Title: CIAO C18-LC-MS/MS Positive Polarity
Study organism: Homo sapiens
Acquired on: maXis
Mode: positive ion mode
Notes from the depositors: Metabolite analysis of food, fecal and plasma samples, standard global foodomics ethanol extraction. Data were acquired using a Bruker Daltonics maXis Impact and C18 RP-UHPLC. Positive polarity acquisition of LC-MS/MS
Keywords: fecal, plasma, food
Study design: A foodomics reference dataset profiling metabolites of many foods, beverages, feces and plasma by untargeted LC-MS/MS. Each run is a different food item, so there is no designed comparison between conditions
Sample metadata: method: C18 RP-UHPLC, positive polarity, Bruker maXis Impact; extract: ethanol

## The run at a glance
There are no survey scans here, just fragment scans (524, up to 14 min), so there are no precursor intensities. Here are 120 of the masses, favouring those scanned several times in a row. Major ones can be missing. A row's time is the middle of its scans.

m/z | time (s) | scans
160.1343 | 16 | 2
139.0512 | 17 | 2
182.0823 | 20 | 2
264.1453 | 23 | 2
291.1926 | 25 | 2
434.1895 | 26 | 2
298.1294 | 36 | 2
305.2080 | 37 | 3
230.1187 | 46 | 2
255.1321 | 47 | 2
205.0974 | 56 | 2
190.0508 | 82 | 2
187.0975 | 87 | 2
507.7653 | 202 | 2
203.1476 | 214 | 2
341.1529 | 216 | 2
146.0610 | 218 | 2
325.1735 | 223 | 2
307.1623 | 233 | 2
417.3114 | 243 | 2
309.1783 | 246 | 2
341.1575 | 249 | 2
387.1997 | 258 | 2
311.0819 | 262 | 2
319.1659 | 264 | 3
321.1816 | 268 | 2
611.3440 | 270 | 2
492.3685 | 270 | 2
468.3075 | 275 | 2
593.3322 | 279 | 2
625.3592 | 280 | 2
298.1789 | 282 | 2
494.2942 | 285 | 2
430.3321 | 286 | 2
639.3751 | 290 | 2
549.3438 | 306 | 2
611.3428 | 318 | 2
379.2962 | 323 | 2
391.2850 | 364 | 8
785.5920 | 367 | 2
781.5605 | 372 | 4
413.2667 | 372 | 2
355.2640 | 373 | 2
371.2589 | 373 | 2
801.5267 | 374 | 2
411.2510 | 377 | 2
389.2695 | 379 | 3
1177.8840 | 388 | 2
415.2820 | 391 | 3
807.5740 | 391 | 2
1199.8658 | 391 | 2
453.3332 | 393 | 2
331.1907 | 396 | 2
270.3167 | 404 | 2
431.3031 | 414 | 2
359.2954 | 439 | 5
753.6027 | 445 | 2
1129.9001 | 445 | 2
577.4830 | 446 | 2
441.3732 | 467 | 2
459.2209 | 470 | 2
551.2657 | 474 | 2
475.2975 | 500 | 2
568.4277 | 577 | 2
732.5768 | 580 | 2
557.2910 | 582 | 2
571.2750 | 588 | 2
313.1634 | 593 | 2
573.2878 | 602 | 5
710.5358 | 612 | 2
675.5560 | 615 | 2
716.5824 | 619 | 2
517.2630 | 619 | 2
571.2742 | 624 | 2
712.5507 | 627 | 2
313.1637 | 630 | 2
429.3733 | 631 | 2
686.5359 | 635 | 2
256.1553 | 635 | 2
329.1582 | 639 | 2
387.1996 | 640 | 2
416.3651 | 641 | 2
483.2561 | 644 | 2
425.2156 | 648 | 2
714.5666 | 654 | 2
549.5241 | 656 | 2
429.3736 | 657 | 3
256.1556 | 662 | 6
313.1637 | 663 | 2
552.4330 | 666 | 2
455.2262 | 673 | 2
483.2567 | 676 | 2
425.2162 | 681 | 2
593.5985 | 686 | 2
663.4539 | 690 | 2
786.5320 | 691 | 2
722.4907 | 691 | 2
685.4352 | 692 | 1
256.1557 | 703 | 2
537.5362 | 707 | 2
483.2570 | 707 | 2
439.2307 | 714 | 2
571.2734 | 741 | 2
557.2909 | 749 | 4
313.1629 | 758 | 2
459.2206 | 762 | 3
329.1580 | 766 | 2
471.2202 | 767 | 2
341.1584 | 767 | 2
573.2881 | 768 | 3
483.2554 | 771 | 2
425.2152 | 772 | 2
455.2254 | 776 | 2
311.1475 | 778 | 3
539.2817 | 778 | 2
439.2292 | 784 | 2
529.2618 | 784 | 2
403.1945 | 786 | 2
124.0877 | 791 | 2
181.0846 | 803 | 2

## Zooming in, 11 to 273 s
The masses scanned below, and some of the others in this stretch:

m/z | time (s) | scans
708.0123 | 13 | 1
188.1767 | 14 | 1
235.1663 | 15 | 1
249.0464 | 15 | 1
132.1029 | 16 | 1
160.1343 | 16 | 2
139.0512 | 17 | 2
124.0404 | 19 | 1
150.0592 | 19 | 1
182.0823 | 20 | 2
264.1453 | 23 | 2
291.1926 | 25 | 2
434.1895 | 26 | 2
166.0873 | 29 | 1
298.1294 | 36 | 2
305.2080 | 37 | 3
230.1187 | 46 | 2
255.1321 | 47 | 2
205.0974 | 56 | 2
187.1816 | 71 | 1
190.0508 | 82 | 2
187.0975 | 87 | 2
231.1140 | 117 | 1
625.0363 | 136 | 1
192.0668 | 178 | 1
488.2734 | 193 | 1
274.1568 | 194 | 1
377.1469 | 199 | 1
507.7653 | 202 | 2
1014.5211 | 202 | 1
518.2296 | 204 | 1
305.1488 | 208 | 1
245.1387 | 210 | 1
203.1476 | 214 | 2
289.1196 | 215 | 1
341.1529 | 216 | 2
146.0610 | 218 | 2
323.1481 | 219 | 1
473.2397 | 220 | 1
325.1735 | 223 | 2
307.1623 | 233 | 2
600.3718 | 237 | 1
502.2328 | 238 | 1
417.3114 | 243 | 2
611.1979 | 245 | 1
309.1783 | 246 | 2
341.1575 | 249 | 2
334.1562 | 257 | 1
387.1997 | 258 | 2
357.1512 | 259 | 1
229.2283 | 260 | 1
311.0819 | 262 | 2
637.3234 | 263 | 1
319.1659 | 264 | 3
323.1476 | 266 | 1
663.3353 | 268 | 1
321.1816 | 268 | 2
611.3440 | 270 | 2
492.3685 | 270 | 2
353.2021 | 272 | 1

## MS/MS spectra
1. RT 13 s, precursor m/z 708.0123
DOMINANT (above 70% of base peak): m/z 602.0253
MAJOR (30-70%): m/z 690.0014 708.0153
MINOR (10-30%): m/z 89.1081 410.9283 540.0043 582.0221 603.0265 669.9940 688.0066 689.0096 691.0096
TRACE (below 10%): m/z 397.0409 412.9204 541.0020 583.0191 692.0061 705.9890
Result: Formula only (level 4): C21H12F3N7O16S, [M+H]+.
Peaks:
688.0066: C21H12F2N7O16S+ (HF lost)
690.0014: C21H11F3N7O15S+ (H2O lost)
691.0096: C21H12F3N7O15S+•
708.0153: C21H13F3N7O16S+ (precursor)

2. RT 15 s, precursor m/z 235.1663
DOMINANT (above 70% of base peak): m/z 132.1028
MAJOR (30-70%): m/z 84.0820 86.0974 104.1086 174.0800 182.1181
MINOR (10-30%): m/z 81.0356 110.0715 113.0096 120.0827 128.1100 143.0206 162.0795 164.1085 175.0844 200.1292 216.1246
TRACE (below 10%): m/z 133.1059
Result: Tentative composition C10H23N2O4+.
Peaks:
84.0820: C5H10N+
86.0974: C5H12N+
104.1086: C5H14NO+
132.1028: C6H14NO2+
164.1085: C10H14NO+
182.1181: C10H16NO2+ (2 H2O + NH3 lost)
200.1292: C10H18NO3+ (H2O + NH3 lost)

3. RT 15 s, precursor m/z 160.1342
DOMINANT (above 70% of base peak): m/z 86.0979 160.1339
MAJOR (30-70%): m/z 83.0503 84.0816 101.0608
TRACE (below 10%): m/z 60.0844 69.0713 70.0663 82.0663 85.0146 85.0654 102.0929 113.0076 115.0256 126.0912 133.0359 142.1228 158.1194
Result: The ion is C8H18NO2+.
Peaks:
69.0713: C5H9+ (C3H9NO2 lost)
70.0663: C4H8N+ (C4H10O2 lost)
82.0663: C5H8N+
83.0503: C5H7O+
84.0816: C5H10N+ (C3H8O2 lost)
85.0654: C5H9O+ (C3H9NO lost)
86.0979: C5H12N+ (C3H6O2 lost)
101.0608: C5H9O2+ (C3H9N lost)
102.0929: C5H12NO+ (C3H6O lost)
126.0912: C7H12NO+
142.1228: C8H16NO+ (H2O lost)
160.1339: C8H18NO2+ (precursor)

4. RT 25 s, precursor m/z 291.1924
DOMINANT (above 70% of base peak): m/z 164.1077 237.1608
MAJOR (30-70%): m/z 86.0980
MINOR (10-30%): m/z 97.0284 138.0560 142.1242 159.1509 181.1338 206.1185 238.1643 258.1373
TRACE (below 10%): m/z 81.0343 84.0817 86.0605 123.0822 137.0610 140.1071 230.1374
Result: Precursor loses 3 H2O to 237.1608, C5H8O4 to 159.1509. Low-mass fragments fit 159.1509 C8H19N2O+, 142.1242 C8H16NO+, 86.0605 C4H8NO+, 84.0817 C5H10N+, 81.0343 C5H5O+. No formula scored well. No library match.

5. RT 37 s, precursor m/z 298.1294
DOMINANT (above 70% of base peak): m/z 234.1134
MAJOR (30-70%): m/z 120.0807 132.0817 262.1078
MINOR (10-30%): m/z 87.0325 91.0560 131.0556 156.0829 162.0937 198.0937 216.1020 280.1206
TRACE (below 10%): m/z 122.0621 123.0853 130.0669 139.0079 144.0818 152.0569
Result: C14H20NO6+; most likely C14H19NO6 as [M+H]+. No structure assigned.
Chance of each structure for C14H19NO6 [M+H]+:
0.28 O=C(O)C(Cc1ccccc1)NCC1(O)OCC(O)C1O
0.05 O=CC(NC(Cc1ccccc1)C(=O)O)C(O)C(O)CO (in silico)
0.03 O=C(O)C(Cc1ccccc1)N=CC(O)C(O)C(O)CO (in silico)
0.64 not listed
Peaks:
120.0807: C8H10N+
130.0669: C9H8N+
132.0817: C9H10N+
144.0818: C10H10N+
152.0569: C4H10NO5+
198.0937: C13H12NO+
234.1134: C13H16NO3+ (CH2O2 + H2O lost)
262.1078: C14H16NO4+ (2 H2O lost)
280.1206: C14H18NO5+ (H2O lost)

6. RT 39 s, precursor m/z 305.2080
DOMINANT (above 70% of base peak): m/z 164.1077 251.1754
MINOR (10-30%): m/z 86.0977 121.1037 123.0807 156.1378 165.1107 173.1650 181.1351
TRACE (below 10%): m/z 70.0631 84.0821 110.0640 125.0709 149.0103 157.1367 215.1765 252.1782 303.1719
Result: Low-mass fragments fit 86.0977 C5H12N+, 84.0821 C5H10N+. Commonly read as 86.0977 (leucine or isoleucine immonium), though other structures fit. Ranked ion formulas (unconfirmed): C14H29N2O5+, score 0.20. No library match.

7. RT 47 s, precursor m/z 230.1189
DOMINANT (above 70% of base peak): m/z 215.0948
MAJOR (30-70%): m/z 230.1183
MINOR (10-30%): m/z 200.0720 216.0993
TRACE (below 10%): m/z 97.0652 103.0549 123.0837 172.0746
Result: Ranked ion formulas (unconfirmed): C14H16NO2+, score 0.75. If right, neutral C14H15NO2, [M+H]+. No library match.

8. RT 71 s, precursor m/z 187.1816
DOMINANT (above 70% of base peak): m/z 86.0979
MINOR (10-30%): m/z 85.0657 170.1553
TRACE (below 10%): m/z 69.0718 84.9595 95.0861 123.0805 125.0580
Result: C10H23N2O+; most likely C10H22N2O as [M+H]+. No structure assigned. This scan alone may not settle the call.
Peaks:
85.0657: C5H9O+
86.0979: C5H12N+
95.0861: C7H11+
170.1553: C10H20NO+ (NH3 lost)

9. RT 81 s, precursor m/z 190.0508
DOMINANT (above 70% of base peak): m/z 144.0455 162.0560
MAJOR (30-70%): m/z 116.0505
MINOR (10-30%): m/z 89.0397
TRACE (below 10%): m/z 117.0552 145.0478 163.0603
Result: Kynurenic acid, C10H7NO3, [M+H]+, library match (level 2). SMILES O=C(O)c1cc(O)c2ccccc2n1.
Peaks:
89.0397: C7H5+
116.0505: C8H6N+ (C2H2O3 lost)
144.0455: C9H6NO+ (CH2O2 lost)
162.0560: C9H8NO2+ (CO lost)

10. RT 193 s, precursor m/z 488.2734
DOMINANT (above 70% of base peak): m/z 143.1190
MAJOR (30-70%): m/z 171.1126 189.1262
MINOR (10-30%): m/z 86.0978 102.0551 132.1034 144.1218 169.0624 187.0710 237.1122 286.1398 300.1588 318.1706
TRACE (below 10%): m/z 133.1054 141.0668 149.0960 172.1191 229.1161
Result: C21H38N5O8+; most likely C21H37N5O8 as [M+H]+. No structure assigned.
Peaks:
86.0978: C5H12N+
102.0551: C4H8NO2+
132.1034: C6H14NO2+
141.0668: C6H9N2O2+
143.1190: C7H15N2O+
169.0624: C7H9N2O3+
187.0710: C5H9N5O3+•
229.1161: C5H17N4O6+
318.1706: C18H24NO4+

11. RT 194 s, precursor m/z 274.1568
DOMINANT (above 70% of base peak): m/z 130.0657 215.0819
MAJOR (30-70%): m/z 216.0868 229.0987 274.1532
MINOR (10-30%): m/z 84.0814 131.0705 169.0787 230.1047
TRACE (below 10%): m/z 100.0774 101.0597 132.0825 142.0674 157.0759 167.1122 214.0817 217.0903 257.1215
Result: Precursor loses C2H7N to 229.0987. Low-mass fragments fit 130.0657 C9H8N+, 84.0814 C5H10N+. Commonly read as 130.0657 (indole methylene), though other structures fit. Ranked ion formulas (unconfirmed): C15H20N3O2+, score 0.08. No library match.

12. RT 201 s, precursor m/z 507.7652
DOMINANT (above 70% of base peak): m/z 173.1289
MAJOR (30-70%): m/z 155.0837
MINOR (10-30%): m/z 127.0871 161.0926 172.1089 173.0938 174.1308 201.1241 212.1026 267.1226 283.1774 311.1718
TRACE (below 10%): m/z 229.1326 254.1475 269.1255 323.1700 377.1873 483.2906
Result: Low-mass fragments fit 172.1089 C7H14N3O2+, 161.0926 C6H13N2O3+. No formula scored well. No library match.

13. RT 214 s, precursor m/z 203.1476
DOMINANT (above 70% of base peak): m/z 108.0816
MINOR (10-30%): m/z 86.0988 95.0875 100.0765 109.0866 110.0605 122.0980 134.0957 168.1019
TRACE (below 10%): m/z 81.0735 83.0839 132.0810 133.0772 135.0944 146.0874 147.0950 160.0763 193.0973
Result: No formula scored well. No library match.

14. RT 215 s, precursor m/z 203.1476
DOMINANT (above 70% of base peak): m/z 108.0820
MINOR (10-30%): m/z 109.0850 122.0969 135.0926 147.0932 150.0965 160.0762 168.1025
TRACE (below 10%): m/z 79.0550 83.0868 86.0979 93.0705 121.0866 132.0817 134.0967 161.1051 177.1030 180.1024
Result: Low-mass fragments fit 83.0868 C6H11+. No formula scored well. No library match.

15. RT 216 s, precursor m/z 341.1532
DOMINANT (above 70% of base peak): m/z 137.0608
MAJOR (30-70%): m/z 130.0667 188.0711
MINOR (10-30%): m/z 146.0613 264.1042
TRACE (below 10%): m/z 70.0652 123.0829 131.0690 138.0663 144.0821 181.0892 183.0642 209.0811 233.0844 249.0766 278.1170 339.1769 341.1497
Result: Low-mass fragments fit 144.0821 C10H10N+, 130.0667 C9H8N+. Commonly read as 130.0667 (indole methylene), though other structures fit. No formula scored well. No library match.

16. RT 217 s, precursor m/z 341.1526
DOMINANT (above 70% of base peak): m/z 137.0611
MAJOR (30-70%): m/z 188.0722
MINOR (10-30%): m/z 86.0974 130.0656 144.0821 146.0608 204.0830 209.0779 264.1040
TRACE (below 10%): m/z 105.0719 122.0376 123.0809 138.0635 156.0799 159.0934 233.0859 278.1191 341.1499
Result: [M+H]+ of C19H20N2O4; best candidate, uncertain: COc1cc(CNC(Cc2c[nH]c3ccccc23)C(=O)O)ccc1O. Class: Carboxylic acids and derivatives.
Chance of each structure for C19H20N2O4 [M+H]+:
0.57 COc1cc(CNC(Cc2c[nH]c3ccccc23)C(=O)O)ccc1O
0.03 COc1ccc(CNC(Cc2c[nH]c3ccccc23)C(=O)O)cc1O (in silico)
0.40 not listed
Peaks:
86.0974: C5H12N+
130.0656: C9H8N+
144.0821: C10H10N+
146.0608: C9H8NO+
159.0934: C10H11N2+
188.0722: C11H10NO2+
204.0830: C15H10N+
264.1040: C17H14NO2+ (C2H7NO2 lost)
278.1191: C18H16NO2+ (CH5NO2 lost)
341.1499: C19H21N2O4+ (precursor)

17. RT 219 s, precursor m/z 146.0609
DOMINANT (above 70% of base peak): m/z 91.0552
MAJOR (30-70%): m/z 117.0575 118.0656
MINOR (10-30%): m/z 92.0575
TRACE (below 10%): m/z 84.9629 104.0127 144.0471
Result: The ion is C9H8NO+.
Peaks:
91.0552: C7H7+ (C2HNO lost)
117.0575: C8H7N+•
118.0656: C8H8N+ (CO lost)

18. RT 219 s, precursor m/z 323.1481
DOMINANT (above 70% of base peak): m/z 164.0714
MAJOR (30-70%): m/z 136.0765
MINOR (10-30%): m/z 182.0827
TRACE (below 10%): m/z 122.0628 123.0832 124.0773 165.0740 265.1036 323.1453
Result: Tentative composition C15H24NaO6+. This spectrum alone may not be enough to confirm it. Much of the strong signal is not assigned to this ion.

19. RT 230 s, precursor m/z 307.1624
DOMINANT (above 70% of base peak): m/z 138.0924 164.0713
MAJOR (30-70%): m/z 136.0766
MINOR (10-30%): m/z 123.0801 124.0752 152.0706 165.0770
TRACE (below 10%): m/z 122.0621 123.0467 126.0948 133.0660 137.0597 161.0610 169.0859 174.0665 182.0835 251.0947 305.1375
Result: Low-mass fragments fit 138.0924 C8H12NO+, 136.0766 C8H10NO+. Commonly read as 136.0766 (tyrosine immonium), though other structures fit. Ranked ion formulas (unconfirmed): C11H23N4O6+, score 0.12. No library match.

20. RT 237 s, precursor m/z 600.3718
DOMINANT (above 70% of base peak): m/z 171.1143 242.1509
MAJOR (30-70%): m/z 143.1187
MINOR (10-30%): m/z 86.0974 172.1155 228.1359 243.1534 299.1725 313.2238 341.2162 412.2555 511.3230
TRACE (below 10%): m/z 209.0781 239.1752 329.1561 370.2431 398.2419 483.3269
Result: C27H50N7O8+; most likely C27H49N7O8 as [M+H]+. No structure assigned.
Peaks:
86.0974: C5H12N+
143.1187: C7H15N2O+
171.1143: C8H15N2O2+
228.1359: C10H18N3O3+
242.1509: C11H20N3O3+
313.2238: C13H27N7O2+•
341.2162: C11H29N6O6+
370.2431: C12H32N7O6+
398.2419: C18H32N5O5+

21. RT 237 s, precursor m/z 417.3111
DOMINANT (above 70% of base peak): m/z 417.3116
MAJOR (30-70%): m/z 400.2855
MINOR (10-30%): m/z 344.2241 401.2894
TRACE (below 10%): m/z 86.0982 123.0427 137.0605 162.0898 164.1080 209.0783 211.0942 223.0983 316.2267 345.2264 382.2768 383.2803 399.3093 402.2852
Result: Tentative composition C25H41N2O3+.
Peaks:
164.1080: C10H14NO+
344.2241: C21H30NO3+ (C4H11N lost)
382.2768: C25H36NO2+ (H2O + NH3 lost)
400.2855: C25H38NO3+ (NH3 lost)
417.3116: C25H41N2O3+ (precursor)

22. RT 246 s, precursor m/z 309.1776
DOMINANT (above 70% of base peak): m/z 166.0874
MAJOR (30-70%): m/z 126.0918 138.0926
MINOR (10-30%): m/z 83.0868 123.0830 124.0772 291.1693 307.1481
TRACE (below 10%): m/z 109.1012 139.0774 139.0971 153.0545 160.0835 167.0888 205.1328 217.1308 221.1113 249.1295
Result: Precursor loses H2O to 291.1693. Ranked ion formulas (unconfirmed): C11H25N4O6+, score 0.67. If right, neutral C11H24N4O6, [M+H]+. If C11H25N4O6+: assigned ions: 291.1693 C11H23N4O5+, 217.1308 C8H17N4O3+, 166.0874 C9H12NO2+, 138.0926 C8H12NO+, 126.0918 C7H12NO+, 124.0772 C7H10NO+, 109.1012 C8H13+, 83.0868 C6H11+. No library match.

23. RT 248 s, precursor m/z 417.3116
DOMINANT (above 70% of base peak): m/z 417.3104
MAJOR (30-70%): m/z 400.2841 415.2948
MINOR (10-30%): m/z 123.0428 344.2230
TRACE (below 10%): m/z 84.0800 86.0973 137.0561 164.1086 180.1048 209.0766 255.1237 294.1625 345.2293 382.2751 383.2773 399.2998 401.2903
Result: Precursor loses H2O + NH3 to 382.2751. Low-mass fragments fit 164.1086 C10H14NO+, 86.0973 C5H12N+. Commonly read as 86.0973 (leucine or isoleucine immonium), though other structures fit. Ranked ion formulas (unconfirmed): C23H42N2NaO3+, score 0.11. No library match.

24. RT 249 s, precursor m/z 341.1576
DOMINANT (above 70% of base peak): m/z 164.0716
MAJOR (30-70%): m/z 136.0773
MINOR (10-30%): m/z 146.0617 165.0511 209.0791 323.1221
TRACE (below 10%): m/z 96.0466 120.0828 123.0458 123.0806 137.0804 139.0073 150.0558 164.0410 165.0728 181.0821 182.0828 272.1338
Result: Tentative composition C15H26NaO7+. This spectrum alone may not be enough to confirm it. Much of the strong signal is not assigned to this ion.

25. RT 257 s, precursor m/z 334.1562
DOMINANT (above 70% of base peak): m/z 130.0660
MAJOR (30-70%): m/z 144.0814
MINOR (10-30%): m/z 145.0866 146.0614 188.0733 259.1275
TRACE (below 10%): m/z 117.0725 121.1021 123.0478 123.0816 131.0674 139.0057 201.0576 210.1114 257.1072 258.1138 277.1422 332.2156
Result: C20H20N3O2+; most likely C20H19N3O2 as [M+H]+. No structure assigned.
Peaks:
130.0660: C9H8N+
144.0814: C10H10N+
146.0614: C9H8NO+

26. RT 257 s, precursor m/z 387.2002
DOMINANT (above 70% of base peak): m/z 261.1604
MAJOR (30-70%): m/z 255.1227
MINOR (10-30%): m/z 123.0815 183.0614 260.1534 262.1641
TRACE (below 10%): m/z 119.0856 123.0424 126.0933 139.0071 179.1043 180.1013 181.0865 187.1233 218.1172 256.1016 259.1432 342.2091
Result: Low-mass fragments fit 119.0856 C9H11+. No formula scored well. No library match.

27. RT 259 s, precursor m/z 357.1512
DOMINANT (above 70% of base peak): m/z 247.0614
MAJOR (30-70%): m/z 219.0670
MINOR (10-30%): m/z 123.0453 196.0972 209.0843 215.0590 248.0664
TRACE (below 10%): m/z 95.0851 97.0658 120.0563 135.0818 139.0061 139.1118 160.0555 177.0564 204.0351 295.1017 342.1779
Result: Low-mass fragments fit 135.0818 C9H11O+, 120.0563 C6H6N3+, 97.0658 C6H9O+. No formula scored well. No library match.

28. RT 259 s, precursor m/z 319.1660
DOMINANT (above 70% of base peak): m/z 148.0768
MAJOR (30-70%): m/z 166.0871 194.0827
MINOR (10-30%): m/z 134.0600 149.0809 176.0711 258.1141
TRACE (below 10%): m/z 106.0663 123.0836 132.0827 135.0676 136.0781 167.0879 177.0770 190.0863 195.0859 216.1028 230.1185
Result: C17H23N2O4+; most likely C17H22N2O4 as [M+H]+. No structure assigned.
Peaks:
106.0663: C7H8N+
134.0600: C8H8NO+
148.0768: C9H10NO+
166.0871: C9H12NO2+
176.0711: C10H10NO2+
194.0827: C10H12NO3+
216.1028: C13H14NO2+
230.1185: C14H16NO2+ (C3H7NO2 lost)
258.1141: C15H16NO3+ (C2H7NO lost)

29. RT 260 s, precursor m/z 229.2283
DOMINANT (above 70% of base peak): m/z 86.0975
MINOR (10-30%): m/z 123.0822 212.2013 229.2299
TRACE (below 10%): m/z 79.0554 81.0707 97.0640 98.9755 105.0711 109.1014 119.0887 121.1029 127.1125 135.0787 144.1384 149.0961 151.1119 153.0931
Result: C13H29N2O+; most likely C13H28N2O as [M+H]+. No structure assigned.
Peaks:
79.0554: C6H7+
81.0707: C6H9+
86.0975: C5H12N+
105.0711: C8H9+
109.1014: C8H13+
127.1125: C8H15O+
144.1384: C8H18NO+ (C5H11N lost)
212.2013: C13H26NO+ (NH3 lost)
229.2299: C13H29N2O+ (precursor)

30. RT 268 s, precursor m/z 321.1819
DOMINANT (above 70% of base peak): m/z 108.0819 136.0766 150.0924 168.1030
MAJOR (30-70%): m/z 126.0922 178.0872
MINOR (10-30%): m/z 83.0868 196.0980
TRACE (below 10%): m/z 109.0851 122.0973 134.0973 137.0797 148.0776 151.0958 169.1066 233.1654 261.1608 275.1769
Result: C17H25N2O4+; most likely C17H24N2O4 as [M+H]+. No structure assigned.
Peaks:
83.0868: C6H11+
108.0819: C7H10N+
122.0973: C8H12N+
126.0922: C7H12NO+
134.0973: C9H12N+
136.0766: C8H10NO+
148.0776: C9H10NO+
150.0924: C9H12NO+
168.1030: C9H14NO2+
178.0872: C10H12NO2+
196.0980: C10H14NO3+
233.1654: C14H21N2O+ (C3H4O3 lost)
261.1608: C15H21N2O2+ (C2H4O2 lost)
275.1769: C16H23N2O2+ (CH2O2 lost)

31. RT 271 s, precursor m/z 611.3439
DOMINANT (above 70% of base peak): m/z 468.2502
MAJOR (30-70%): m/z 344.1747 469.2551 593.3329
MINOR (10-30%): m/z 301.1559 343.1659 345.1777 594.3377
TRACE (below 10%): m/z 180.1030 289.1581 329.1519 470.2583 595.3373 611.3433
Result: C33H47N4O7+; most likely C33H46N4O7 as [M+H]+. No structure assigned.
Chance of each structure for C33H46N4O7 [M+H]+:
0.06 CCC1C(C=C2NC(Cc3[nH]c(CC4NC(=O)C(C(C)O)=C4C)c(C)c3CCC(=O)O)=C(CCC(=O)O)C2C)NC(=O)C1C
0.06 CC=C1C(O)NC(Cc2[nH]c(C=c3[nH]c(=C(O)C4NC(=O)C(C)C4CC)c(C)c3CCC(=O)O)c(CCC(=O)O)c2C)C1C
0.88 not listed
Peaks:
180.1030: C10H14NO2+
301.1559: C17H21N2O3+
329.1519: C18H21N2O4+
343.1659: C19H23N2O4+
344.1747: C19H24N2O4+•
468.2502: C26H34N3O5+
611.3433: C33H47N4O7+ (precursor)

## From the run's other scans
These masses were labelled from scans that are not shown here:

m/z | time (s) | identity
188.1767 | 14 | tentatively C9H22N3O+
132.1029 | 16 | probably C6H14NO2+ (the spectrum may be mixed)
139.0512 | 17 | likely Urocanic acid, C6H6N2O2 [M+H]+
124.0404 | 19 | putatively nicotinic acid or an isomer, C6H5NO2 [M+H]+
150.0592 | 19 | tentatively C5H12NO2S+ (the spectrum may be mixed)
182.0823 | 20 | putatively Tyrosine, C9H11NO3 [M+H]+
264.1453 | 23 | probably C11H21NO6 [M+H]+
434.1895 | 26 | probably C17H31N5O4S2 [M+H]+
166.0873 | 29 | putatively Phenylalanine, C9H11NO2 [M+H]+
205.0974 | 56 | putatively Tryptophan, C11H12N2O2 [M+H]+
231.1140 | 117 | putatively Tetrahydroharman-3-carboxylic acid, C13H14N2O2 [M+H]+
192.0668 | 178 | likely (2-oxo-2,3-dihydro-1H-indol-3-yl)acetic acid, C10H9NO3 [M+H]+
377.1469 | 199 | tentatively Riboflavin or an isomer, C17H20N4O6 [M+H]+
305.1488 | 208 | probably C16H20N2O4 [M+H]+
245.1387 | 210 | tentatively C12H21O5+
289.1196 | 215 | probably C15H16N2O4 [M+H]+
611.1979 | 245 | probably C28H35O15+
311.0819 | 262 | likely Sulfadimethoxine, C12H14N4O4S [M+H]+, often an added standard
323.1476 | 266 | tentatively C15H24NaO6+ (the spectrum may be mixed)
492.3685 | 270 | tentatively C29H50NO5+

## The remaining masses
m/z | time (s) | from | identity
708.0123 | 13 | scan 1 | probably C21H12F3N7O16S [M+H]+
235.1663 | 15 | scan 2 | tentatively C10H23N2O4+
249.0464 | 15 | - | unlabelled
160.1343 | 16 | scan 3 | C8H18NO2+
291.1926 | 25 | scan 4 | unlabelled
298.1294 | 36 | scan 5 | probably C14H19NO6 [M+H]+
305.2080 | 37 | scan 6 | unlabelled
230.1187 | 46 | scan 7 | unlabelled
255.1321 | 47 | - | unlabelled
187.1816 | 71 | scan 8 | probably C10H22N2O [M+H]+
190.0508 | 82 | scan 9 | putatively Kynurenic acid, C10H7NO3 [M+H]+
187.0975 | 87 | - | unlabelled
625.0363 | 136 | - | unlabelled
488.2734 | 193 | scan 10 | probably C21H37N5O8 [M+H]+
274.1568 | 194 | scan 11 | unlabelled
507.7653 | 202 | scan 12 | unlabelled
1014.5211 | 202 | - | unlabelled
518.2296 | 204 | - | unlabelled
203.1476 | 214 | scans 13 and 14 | unlabelled
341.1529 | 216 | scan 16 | tentatively COc1cc(CNC(Cc2c[nH]c3ccccc23)C(=O)O)ccc1O, C19H20N2O4 [M+H]+
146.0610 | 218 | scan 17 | C9H8NO+
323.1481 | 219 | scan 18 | tentatively C15H24NaO6+ (the spectrum may be mixed)
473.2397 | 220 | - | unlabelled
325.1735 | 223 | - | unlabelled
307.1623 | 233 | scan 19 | unlabelled
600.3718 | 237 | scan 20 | probably C27H49N7O8 [M+H]+
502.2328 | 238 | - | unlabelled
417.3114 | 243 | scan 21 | tentatively C25H41N2O3+
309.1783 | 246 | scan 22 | unlabelled
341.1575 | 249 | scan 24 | tentatively C15H26NaO7+ (the spectrum may be mixed)
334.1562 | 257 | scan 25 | probably C20H19N3O2 [M+H]+
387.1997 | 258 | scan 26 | unlabelled
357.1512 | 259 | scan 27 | unlabelled
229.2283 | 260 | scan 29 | probably C13H28N2O [M+H]+
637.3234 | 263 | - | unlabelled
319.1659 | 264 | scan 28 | probably C17H22N2O4 [M+H]+
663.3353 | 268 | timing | probably [2M+Na]+ of the molecule that gives 321.1816 (C17H24N2O4)
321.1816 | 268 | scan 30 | probably C17H24N2O4 [M+H]+
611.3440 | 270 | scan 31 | probably C33H46N4O7 [M+H]+
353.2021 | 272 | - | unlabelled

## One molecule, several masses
- At 268 s, 2 masses probably come from one molecule, C17H24N2O4: 321.1816 [M+H]+ and 663.3353 [2M+Na]+.